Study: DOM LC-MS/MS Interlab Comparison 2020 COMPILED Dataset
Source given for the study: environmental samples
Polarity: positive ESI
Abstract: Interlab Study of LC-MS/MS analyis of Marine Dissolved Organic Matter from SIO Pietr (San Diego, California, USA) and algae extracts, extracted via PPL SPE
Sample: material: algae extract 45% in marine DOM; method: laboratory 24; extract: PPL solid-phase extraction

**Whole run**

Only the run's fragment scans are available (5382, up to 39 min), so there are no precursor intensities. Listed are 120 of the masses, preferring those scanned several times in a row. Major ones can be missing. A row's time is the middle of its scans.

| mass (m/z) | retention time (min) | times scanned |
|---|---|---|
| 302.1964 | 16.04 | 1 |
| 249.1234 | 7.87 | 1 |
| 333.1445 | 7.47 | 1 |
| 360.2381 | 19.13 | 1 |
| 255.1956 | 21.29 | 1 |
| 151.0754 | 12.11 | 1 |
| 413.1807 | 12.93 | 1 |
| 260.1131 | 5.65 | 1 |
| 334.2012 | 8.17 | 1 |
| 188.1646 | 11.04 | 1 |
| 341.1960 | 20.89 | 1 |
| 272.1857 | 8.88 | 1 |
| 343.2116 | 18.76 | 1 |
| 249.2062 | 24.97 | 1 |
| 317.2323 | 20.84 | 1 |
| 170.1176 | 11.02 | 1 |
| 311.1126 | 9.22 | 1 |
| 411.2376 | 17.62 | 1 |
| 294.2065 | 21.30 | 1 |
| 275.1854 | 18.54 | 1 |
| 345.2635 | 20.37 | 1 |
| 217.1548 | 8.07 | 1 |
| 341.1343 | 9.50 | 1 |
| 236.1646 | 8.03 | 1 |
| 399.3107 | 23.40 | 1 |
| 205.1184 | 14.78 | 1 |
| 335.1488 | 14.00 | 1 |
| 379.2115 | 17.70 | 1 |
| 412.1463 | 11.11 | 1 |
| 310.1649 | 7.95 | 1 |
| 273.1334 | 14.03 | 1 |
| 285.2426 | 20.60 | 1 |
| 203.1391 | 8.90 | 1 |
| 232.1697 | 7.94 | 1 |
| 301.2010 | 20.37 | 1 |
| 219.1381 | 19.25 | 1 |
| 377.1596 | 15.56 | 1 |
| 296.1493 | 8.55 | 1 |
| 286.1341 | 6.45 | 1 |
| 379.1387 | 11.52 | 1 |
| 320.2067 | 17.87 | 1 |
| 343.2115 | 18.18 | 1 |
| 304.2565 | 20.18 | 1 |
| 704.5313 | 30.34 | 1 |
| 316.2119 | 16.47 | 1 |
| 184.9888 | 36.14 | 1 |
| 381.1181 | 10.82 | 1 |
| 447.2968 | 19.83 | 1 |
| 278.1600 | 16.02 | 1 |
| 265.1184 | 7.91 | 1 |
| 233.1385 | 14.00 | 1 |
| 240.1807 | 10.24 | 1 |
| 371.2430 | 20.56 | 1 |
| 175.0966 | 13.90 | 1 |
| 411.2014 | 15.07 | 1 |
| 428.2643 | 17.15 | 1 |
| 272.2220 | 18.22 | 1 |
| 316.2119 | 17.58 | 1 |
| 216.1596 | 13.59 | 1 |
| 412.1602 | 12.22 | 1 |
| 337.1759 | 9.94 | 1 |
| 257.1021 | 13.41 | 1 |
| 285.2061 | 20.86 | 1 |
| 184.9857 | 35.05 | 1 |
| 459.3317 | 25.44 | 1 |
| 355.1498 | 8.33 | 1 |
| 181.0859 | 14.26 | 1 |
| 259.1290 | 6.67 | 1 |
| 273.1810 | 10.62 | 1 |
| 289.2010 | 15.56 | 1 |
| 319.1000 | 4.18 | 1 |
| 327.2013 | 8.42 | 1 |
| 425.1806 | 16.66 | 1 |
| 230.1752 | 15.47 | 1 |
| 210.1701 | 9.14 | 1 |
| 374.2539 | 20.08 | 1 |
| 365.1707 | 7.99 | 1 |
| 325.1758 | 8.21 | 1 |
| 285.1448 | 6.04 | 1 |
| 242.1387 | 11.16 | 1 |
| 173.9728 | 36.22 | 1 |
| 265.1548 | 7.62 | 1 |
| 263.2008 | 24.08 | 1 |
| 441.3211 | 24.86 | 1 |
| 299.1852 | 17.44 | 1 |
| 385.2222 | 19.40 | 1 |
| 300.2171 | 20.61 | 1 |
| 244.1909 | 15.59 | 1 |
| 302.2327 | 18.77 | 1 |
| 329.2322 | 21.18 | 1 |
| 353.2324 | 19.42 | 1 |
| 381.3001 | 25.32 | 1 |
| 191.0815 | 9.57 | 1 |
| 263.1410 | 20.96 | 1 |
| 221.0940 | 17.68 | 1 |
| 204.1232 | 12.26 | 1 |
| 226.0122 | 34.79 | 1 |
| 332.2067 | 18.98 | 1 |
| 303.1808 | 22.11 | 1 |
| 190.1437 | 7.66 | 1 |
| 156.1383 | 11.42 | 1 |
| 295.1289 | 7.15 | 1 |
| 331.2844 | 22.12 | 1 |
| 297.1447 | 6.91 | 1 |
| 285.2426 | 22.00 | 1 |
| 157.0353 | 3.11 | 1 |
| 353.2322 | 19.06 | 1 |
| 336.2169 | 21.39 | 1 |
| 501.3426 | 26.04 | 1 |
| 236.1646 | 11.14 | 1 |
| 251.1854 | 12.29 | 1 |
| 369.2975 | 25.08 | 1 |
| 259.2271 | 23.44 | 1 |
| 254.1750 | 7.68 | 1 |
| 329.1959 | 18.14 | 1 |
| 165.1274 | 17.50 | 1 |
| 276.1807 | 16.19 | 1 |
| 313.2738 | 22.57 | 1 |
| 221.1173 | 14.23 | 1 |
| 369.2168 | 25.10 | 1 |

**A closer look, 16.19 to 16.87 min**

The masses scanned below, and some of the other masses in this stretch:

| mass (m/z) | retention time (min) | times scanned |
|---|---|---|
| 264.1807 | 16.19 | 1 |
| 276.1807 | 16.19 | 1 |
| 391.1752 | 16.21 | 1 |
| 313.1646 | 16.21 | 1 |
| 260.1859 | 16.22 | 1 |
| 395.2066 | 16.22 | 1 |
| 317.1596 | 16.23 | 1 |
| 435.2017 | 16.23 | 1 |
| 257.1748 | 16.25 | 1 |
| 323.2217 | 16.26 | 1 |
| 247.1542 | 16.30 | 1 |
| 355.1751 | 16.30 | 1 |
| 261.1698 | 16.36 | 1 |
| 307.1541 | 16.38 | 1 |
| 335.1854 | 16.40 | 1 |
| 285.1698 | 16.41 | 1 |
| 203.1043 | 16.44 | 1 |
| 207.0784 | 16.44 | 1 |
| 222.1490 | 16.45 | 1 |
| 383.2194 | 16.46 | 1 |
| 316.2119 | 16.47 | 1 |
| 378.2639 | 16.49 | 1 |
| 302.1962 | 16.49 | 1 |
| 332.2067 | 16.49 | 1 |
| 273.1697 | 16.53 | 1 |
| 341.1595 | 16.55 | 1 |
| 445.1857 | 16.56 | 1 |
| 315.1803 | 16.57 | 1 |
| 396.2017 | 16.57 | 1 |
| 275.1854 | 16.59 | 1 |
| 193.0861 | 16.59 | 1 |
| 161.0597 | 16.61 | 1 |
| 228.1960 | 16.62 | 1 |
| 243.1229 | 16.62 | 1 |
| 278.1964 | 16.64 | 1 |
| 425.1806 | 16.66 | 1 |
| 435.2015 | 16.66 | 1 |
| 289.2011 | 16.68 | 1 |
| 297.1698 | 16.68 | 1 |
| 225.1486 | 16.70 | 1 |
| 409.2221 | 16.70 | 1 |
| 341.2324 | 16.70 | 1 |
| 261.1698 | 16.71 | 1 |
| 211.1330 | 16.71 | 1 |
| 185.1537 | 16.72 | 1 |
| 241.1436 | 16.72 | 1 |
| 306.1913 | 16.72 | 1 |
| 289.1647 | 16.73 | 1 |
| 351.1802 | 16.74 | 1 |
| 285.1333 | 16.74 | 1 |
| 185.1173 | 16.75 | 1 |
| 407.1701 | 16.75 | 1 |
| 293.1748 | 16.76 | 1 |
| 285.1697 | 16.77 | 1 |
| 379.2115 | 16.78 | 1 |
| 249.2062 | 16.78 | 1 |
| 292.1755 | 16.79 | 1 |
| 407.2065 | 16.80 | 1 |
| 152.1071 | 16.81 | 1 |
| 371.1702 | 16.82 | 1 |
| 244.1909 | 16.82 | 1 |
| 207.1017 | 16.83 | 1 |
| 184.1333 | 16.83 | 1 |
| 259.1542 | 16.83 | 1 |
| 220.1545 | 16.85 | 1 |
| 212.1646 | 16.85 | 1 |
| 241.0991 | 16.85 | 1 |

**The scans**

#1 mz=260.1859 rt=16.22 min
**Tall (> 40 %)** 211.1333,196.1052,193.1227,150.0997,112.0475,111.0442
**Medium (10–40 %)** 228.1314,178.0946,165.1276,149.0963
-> Likely formula C13H22O4 ([M+NH4]+, ion C13H26NO4+). Some main peaks are unassigned, so the spectrum may be mixed.

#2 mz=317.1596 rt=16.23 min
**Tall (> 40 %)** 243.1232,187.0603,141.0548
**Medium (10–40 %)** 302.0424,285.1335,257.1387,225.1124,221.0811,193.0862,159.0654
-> Neutral losses: CH4O to 285.1335, C2H4O2 to 257.1387. Assigned product ions: 243.1232 C12H19O5+, 187.0603 C8H11O5+, 141.0548 C7H9O3+. Likely formula C15H24O7 ([M+H]+, ion C15H25O7+).

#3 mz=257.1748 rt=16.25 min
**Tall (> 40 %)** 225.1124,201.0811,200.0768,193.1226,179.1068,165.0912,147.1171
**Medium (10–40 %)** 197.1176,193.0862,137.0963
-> Ion formula probably C14H25O4+.

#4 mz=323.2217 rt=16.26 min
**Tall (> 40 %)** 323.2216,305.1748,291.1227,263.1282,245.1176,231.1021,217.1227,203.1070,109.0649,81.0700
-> Ion formula probably C19H31O4+. This spectrum alone may not be enough to confirm it.

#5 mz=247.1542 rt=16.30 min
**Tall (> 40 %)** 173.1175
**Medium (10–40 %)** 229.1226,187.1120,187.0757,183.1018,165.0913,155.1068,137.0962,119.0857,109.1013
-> Assigned product ions: 173.1175 C9H17O3+, 109.1013 C8H13+. [M+H]+ of C12H22O5; a weak lead is dimethyl 2-hydroxydecanedioate, COC(=O)CCCCCCCC(O)C(=O)OC or something close to it.
Chance of each structure for C12H22O5 [M+H]+:
- dimethyl 2-hydroxydecanedioate, COC(=O)CCCCCCCC(O)C(=O)OC: 0.35
- not listed: 0.65

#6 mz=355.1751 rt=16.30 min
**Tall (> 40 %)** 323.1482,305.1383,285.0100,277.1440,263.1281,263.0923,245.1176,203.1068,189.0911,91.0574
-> Neutral losses: CH4O to 323.1482. Likely formula C18H26O7 ([M+H]+, ion C18H27O7+).

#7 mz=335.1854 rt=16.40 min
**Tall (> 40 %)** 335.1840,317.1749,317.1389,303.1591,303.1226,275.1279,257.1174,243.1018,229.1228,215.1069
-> Neutral losses: H2O to 317.1749, CH4O to 303.1591. Composition C19H27O5+; not identified further.

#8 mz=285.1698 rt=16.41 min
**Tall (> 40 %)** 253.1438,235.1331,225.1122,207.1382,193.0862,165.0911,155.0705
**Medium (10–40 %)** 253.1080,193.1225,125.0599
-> Neutral losses: CH4O to 253.1438. Likely formula C15H24O5 ([M+H]+, ion C15H25O5+).

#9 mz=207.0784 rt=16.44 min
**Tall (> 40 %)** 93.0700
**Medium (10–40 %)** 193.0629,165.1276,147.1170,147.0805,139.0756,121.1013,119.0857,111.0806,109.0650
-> Likely formula C10H16O2 ([M+K]+, ion C10H16KO2+). This ion alone may not settle the call.

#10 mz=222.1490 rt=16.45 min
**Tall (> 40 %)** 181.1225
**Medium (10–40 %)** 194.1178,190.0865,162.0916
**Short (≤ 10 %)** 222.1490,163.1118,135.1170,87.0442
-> Neutral losses: C2H4 to 194.1178. Fragment formulas: 194.1178 C11H16NO2+, 181.1225 C11H17O2+. Ion formula probably C13H20NO2+.

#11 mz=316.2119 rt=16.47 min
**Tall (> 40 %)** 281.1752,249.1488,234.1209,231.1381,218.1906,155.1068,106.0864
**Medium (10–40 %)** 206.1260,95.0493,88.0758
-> Neutral losses: H2O + NH3 to 281.1752. Ion formula probably C16H30NO5+. This scan alone may not settle the call.

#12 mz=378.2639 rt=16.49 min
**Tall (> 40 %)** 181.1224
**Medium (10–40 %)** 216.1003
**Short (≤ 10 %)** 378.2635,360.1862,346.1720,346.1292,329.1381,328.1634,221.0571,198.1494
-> Ion formula probably C22H36NO4+.

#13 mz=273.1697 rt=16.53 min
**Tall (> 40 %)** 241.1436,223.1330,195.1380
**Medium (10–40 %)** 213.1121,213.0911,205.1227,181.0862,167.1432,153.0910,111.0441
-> Neutral losses: CH4O to 241.1436. Likely formula C14H24O5 ([M+H]+, ion C14H25O5+).

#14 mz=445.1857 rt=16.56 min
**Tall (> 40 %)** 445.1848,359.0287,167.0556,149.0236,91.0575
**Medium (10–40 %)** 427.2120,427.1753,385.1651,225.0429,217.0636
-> Neutral losses: H2O to 427.1753, C2H4O2 to 385.1651. Ion formula probably C24H29O8+. This scan alone may not settle the call.

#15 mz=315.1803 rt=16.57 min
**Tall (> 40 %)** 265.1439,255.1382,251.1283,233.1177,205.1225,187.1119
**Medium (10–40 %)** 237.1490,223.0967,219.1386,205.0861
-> Assigned product ions: 265.1439 C15H21O4+, 251.1283 C14H19O4+, 233.1177 C14H17O3+, 219.1386 C14H19O2+, 205.1225 C13H17O2+, 187.1119 C13H15O+. Likely formula C16H26O6 ([M+H]+, ion C16H27O6+).

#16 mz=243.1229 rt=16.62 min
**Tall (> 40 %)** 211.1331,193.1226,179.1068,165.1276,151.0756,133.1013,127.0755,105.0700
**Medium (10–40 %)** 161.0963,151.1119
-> Neutral losses: CH2O2 + H2O to 179.1068. Likely formula C12H18O5 ([M+H]+, ion C12H19O5+).

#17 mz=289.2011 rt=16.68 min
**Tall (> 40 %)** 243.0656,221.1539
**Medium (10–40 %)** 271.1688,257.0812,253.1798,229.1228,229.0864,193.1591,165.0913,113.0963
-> Neutral losses: 2 H2O to 253.1798. Composition C15H29O5+; not identified further. This scan alone may not settle the call.

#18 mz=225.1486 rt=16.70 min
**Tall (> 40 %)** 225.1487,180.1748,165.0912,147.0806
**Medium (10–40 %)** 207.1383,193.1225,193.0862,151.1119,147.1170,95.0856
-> Composition C13H21O3+; not identified further.

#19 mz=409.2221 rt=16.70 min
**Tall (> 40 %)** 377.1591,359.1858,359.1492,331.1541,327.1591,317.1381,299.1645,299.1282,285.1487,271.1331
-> Ion formula probably C22H33O7+.

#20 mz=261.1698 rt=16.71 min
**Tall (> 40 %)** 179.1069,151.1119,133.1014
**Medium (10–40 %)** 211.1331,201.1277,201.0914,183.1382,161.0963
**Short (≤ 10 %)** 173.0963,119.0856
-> Assigned ions: 179.1069 C11H15O2+, 133.1014 C10H13+. Likely formula C13H24O5 ([M+H]+, ion C13H25O5+).

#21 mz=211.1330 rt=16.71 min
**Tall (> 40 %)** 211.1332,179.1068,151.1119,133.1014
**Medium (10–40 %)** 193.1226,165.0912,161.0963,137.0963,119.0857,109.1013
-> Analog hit: Methyl jasmonate | CCC=CCC1C(=O)CCC1CC(=O)OC | [M+H]+ | delta -14.0157 | -CH2. Formula C12H18O3, [M+H]+. Reads as one CH2 fewer (demethylated form or lower homolog). The link is tentative.

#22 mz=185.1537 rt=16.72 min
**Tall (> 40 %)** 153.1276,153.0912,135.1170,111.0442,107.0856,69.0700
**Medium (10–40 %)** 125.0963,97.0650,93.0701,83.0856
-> Neutral losses: CH4O to 153.1276. Likely formula C11H20O2 ([M+H]+, ion C11H21O2+).

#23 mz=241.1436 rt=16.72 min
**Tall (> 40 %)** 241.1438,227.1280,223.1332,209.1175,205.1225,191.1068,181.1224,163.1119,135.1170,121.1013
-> Likely formula C13H20O4 ([M+H]+, ion C13H21O4+).

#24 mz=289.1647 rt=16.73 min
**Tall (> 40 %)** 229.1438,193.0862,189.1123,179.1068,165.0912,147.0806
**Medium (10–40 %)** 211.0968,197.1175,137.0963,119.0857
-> Neutral losses: C2H4O2 to 229.1438. Likely formula C14H24O6 ([M+H]+, ion C14H25O6+).

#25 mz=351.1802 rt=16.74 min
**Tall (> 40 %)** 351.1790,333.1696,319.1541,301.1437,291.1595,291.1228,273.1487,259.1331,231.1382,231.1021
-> Fragments: 333.1696 C19H25O5+, 319.1541 C18H23O5+, 291.1228 C16H19O5+, 273.1487 C17H21O3+. Likely formula C19H26O6 ([M+H]+, ion C19H27O6+).

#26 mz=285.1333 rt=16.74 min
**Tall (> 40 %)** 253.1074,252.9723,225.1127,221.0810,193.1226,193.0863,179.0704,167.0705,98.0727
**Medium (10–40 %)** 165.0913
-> Assigned ions: 253.1074 C13H17O5+, 225.1127 C12H17O4+, 193.1226 C12H17O2+, 193.0863 C11H13O3+, 179.0704 C10H11O3+, 167.0705 C9H11O3+. Likely formula C14H20O6 ([M+H]+, ion C14H21O6+).

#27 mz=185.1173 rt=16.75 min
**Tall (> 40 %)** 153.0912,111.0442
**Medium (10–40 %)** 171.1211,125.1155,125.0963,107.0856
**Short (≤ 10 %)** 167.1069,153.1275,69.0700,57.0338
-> Fragments: 153.0912 C9H13O2+, 125.0963 C8H13O+, 111.0442 C6H7O2+. Likely formula C10H16O3 ([M+H]+, ion C10H17O3+).

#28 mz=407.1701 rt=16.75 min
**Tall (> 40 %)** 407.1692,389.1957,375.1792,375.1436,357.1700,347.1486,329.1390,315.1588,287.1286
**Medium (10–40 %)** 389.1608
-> Likely formula C21H26O8 ([M+H]+, ion C21H27O8+).

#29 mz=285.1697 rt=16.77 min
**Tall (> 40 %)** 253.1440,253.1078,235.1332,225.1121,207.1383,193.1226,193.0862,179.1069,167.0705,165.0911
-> Neutral losses: CH4O to 253.1440. Likely formula C15H24O5 ([M+H]+, ion C15H25O5+).

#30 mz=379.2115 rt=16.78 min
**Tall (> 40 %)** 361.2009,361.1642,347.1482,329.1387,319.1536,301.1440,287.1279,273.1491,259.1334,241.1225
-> Neutral losses: H2O to 361.2009. Fragment formulas: 361.2009 C21H29O5+, 319.1536 C18H23O5+, 301.1440 C18H21O4+, 273.1491 C17H21O3+, 259.1334 C16H19O3+. Ion formula probably C21H31O6+.

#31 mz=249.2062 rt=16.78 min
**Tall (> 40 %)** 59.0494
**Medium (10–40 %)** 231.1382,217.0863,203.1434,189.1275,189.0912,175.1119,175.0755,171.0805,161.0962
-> Likely formula C13H28O4 ([M+H]+, ion C13H29O4+).

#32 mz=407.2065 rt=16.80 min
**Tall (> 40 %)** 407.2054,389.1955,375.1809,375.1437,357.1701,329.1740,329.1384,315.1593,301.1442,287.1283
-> Neutral losses: H2O to 389.1955, CH4O to 375.1809. Fragment formulas: 389.1955 C22H29O6+, 357.1701 C21H25O5+, 315.1593 C19H23O4+, 287.1283 C17H19O4+. Ion formula probably C22H31O7+.
Chance of each structure for C22H30O7 [M+H]+:
- Nigakilactone K, COC1=CC(C)C2CC3OC(=O)C=C4C(C)(O)C(OC)C(O)C(C43C)C2(C)C1=O: 0.10
- not listed: 0.90

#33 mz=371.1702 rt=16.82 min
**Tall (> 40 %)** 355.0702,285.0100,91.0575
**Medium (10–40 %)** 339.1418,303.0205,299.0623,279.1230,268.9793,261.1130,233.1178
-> Likely siloxane background ion.

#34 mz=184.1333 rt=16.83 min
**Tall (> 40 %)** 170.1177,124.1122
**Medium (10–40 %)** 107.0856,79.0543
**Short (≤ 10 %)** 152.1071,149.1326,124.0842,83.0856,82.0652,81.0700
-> Neutral losses: C2H4O2 to 124.1122. Likely formula C10H17NO2 ([M+H]+, ion C10H18NO2+).
Chance of each structure for C10H17NO2 [M+H]+:
- methyl 8-cyanooctanoate, COC(=O)CCCCCCCC#N: 0.34
- not listed: 0.66

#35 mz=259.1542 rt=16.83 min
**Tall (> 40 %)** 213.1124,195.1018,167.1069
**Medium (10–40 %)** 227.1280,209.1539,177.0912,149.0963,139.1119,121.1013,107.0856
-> Neutral losses: CH4O to 227.1280, C2H6O to 213.1124. Assigned product ions: 213.1124 C11H17O4+, 195.1018 C11H15O3+, 167.1069 C10H15O2+. [M+H]+ of C13H22O5; a weak lead is dimethyl 4-oxoundecanedioate, COC(=O)CCCCCCC(=O)CCC(=O)OC or something close to it.
Chance of each structure for C13H22O5 [M+H]+:
- dimethyl 4-oxoundecanedioate, COC(=O)CCCCCCC(=O)CCC(=O)OC: 0.14
- not listed: 0.86

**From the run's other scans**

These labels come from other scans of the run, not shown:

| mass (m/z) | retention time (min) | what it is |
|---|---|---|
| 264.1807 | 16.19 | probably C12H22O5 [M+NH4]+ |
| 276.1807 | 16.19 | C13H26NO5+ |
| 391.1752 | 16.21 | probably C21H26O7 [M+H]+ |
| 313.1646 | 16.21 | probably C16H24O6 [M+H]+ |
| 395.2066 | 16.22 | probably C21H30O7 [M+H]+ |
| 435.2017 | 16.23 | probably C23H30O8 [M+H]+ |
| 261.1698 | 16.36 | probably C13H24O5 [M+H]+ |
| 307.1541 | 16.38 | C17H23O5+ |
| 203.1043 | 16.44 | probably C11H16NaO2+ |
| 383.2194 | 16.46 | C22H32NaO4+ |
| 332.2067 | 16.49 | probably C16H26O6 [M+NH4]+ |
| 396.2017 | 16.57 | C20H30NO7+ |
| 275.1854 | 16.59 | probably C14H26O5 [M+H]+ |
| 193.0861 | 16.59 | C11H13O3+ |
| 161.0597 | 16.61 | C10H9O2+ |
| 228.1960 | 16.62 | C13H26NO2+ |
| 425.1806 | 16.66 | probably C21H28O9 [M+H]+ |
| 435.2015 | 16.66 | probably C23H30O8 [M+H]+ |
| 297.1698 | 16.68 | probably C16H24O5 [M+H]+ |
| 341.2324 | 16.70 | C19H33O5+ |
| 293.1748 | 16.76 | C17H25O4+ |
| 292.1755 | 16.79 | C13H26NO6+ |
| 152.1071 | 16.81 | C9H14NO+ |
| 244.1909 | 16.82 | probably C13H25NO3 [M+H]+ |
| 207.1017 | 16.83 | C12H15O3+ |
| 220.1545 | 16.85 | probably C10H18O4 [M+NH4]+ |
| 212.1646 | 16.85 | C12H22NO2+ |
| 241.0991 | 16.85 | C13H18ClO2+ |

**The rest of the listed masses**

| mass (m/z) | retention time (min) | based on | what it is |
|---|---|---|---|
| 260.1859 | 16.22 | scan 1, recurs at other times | probably C13H22O4 [M+NH4]+ (the spectrum may be mixed) (perhaps background, or a peak's tail) |
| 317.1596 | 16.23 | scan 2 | probably C15H24O7 [M+H]+ |
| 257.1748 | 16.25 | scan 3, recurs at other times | tentatively C14H25O4+ (perhaps background, or a peak's tail) |
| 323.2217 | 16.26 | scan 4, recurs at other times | tentatively C19H31O4+ (perhaps background, or a peak's tail) |
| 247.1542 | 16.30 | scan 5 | tentatively dimethyl 2-hydroxydecanedioate or an isomer, C12H22O5 [M+H]+ |
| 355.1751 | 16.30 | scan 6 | probably C18H26O7 [M+H]+ |
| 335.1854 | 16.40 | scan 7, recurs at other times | C19H27O5+ (perhaps background, or a peak's tail) |
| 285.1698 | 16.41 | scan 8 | probably C15H24O5 [M+H]+ |
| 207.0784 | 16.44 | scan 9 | probably C10H16O2 [M+K]+ |
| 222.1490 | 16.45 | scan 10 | tentatively C13H20NO2+ |
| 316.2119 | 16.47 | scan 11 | tentatively C16H30NO5+ |
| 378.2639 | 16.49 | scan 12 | tentatively C22H36NO4+ |
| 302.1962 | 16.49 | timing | probably [M+NH4]+ of the molecule that gives 285.1698 (C15H24O5) |
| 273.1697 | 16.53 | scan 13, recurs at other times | probably C14H24O5 [M+H]+ (perhaps background, or a peak's tail) |
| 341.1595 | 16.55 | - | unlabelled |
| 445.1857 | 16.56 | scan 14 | tentatively C24H29O8+ |
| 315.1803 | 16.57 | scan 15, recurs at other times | probably C16H26O6 [M+H]+ (perhaps background, or a peak's tail) |
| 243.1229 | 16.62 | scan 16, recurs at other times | probably C12H18O5 [M+H]+ (perhaps background, or a peak's tail) |
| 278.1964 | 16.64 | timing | probably [M+NH4]+ of the molecule that gives 261.1698 (C13H24O5) |
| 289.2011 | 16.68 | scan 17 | probably C15H29O5+ |
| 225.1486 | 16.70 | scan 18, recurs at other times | C13H21O3+ (perhaps background, or a peak's tail) |
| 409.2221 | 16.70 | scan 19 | tentatively C22H33O7+ |
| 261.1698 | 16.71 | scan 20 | probably C13H24O5 [M+H]+ |
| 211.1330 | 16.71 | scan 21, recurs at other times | probably C12H18O3 [M+H]+ (perhaps background, or a peak's tail) |
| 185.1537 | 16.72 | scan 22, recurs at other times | probably C11H20O2 [M+H]+ (perhaps background, or a peak's tail) |
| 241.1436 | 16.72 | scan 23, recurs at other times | probably C13H20O4 [M+H]+ (perhaps background, or a peak's tail) |
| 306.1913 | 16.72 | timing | probably [M+NH4]+ of the molecule that gives 289.1647 (C14H24O6) |
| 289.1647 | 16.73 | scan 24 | probably C14H24O6 [M+H]+ |
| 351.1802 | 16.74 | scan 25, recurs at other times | probably C19H26O6 [M+H]+ (perhaps background, or a peak's tail) |
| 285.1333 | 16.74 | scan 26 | probably C14H20O6 [M+H]+ |
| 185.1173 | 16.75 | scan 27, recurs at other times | probably C10H16O3 [M+H]+ (perhaps background, or a peak's tail) |
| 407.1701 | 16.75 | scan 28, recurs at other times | probably C21H26O8 [M+H]+ (perhaps background, or a peak's tail) |
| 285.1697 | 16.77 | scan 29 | probably C15H24O5 [M+H]+ |
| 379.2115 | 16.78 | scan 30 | tentatively C21H31O6+ |
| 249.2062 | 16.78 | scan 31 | probably C13H28O4 [M+H]+ |
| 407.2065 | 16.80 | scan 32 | tentatively C22H31O7+ |
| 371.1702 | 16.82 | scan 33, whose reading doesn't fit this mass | unlabelled |
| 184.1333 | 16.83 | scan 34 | probably C10H17NO2 [M+H]+ |
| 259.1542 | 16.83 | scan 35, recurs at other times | tentatively dimethyl 4-oxoundecanedioate or an isomer, C13H22O5 [M+H]+ (perhaps background, or a peak's tail) |

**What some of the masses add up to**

- At 16.41 min, 2 masses probably come from one molecule, C15H24O5: 285.1698 [M+H]+ and 302.1962 [M+NH4]+.
- At 16.71 min, 2 masses probably come from one molecule, C13H24O5: 261.1698 [M+H]+ and 278.1964 [M+NH4]+.
- At 16.73 min, 2 masses probably come from one molecule, C14H24O6: 289.1647 [M+H]+ and 306.1913 [M+NH4]+.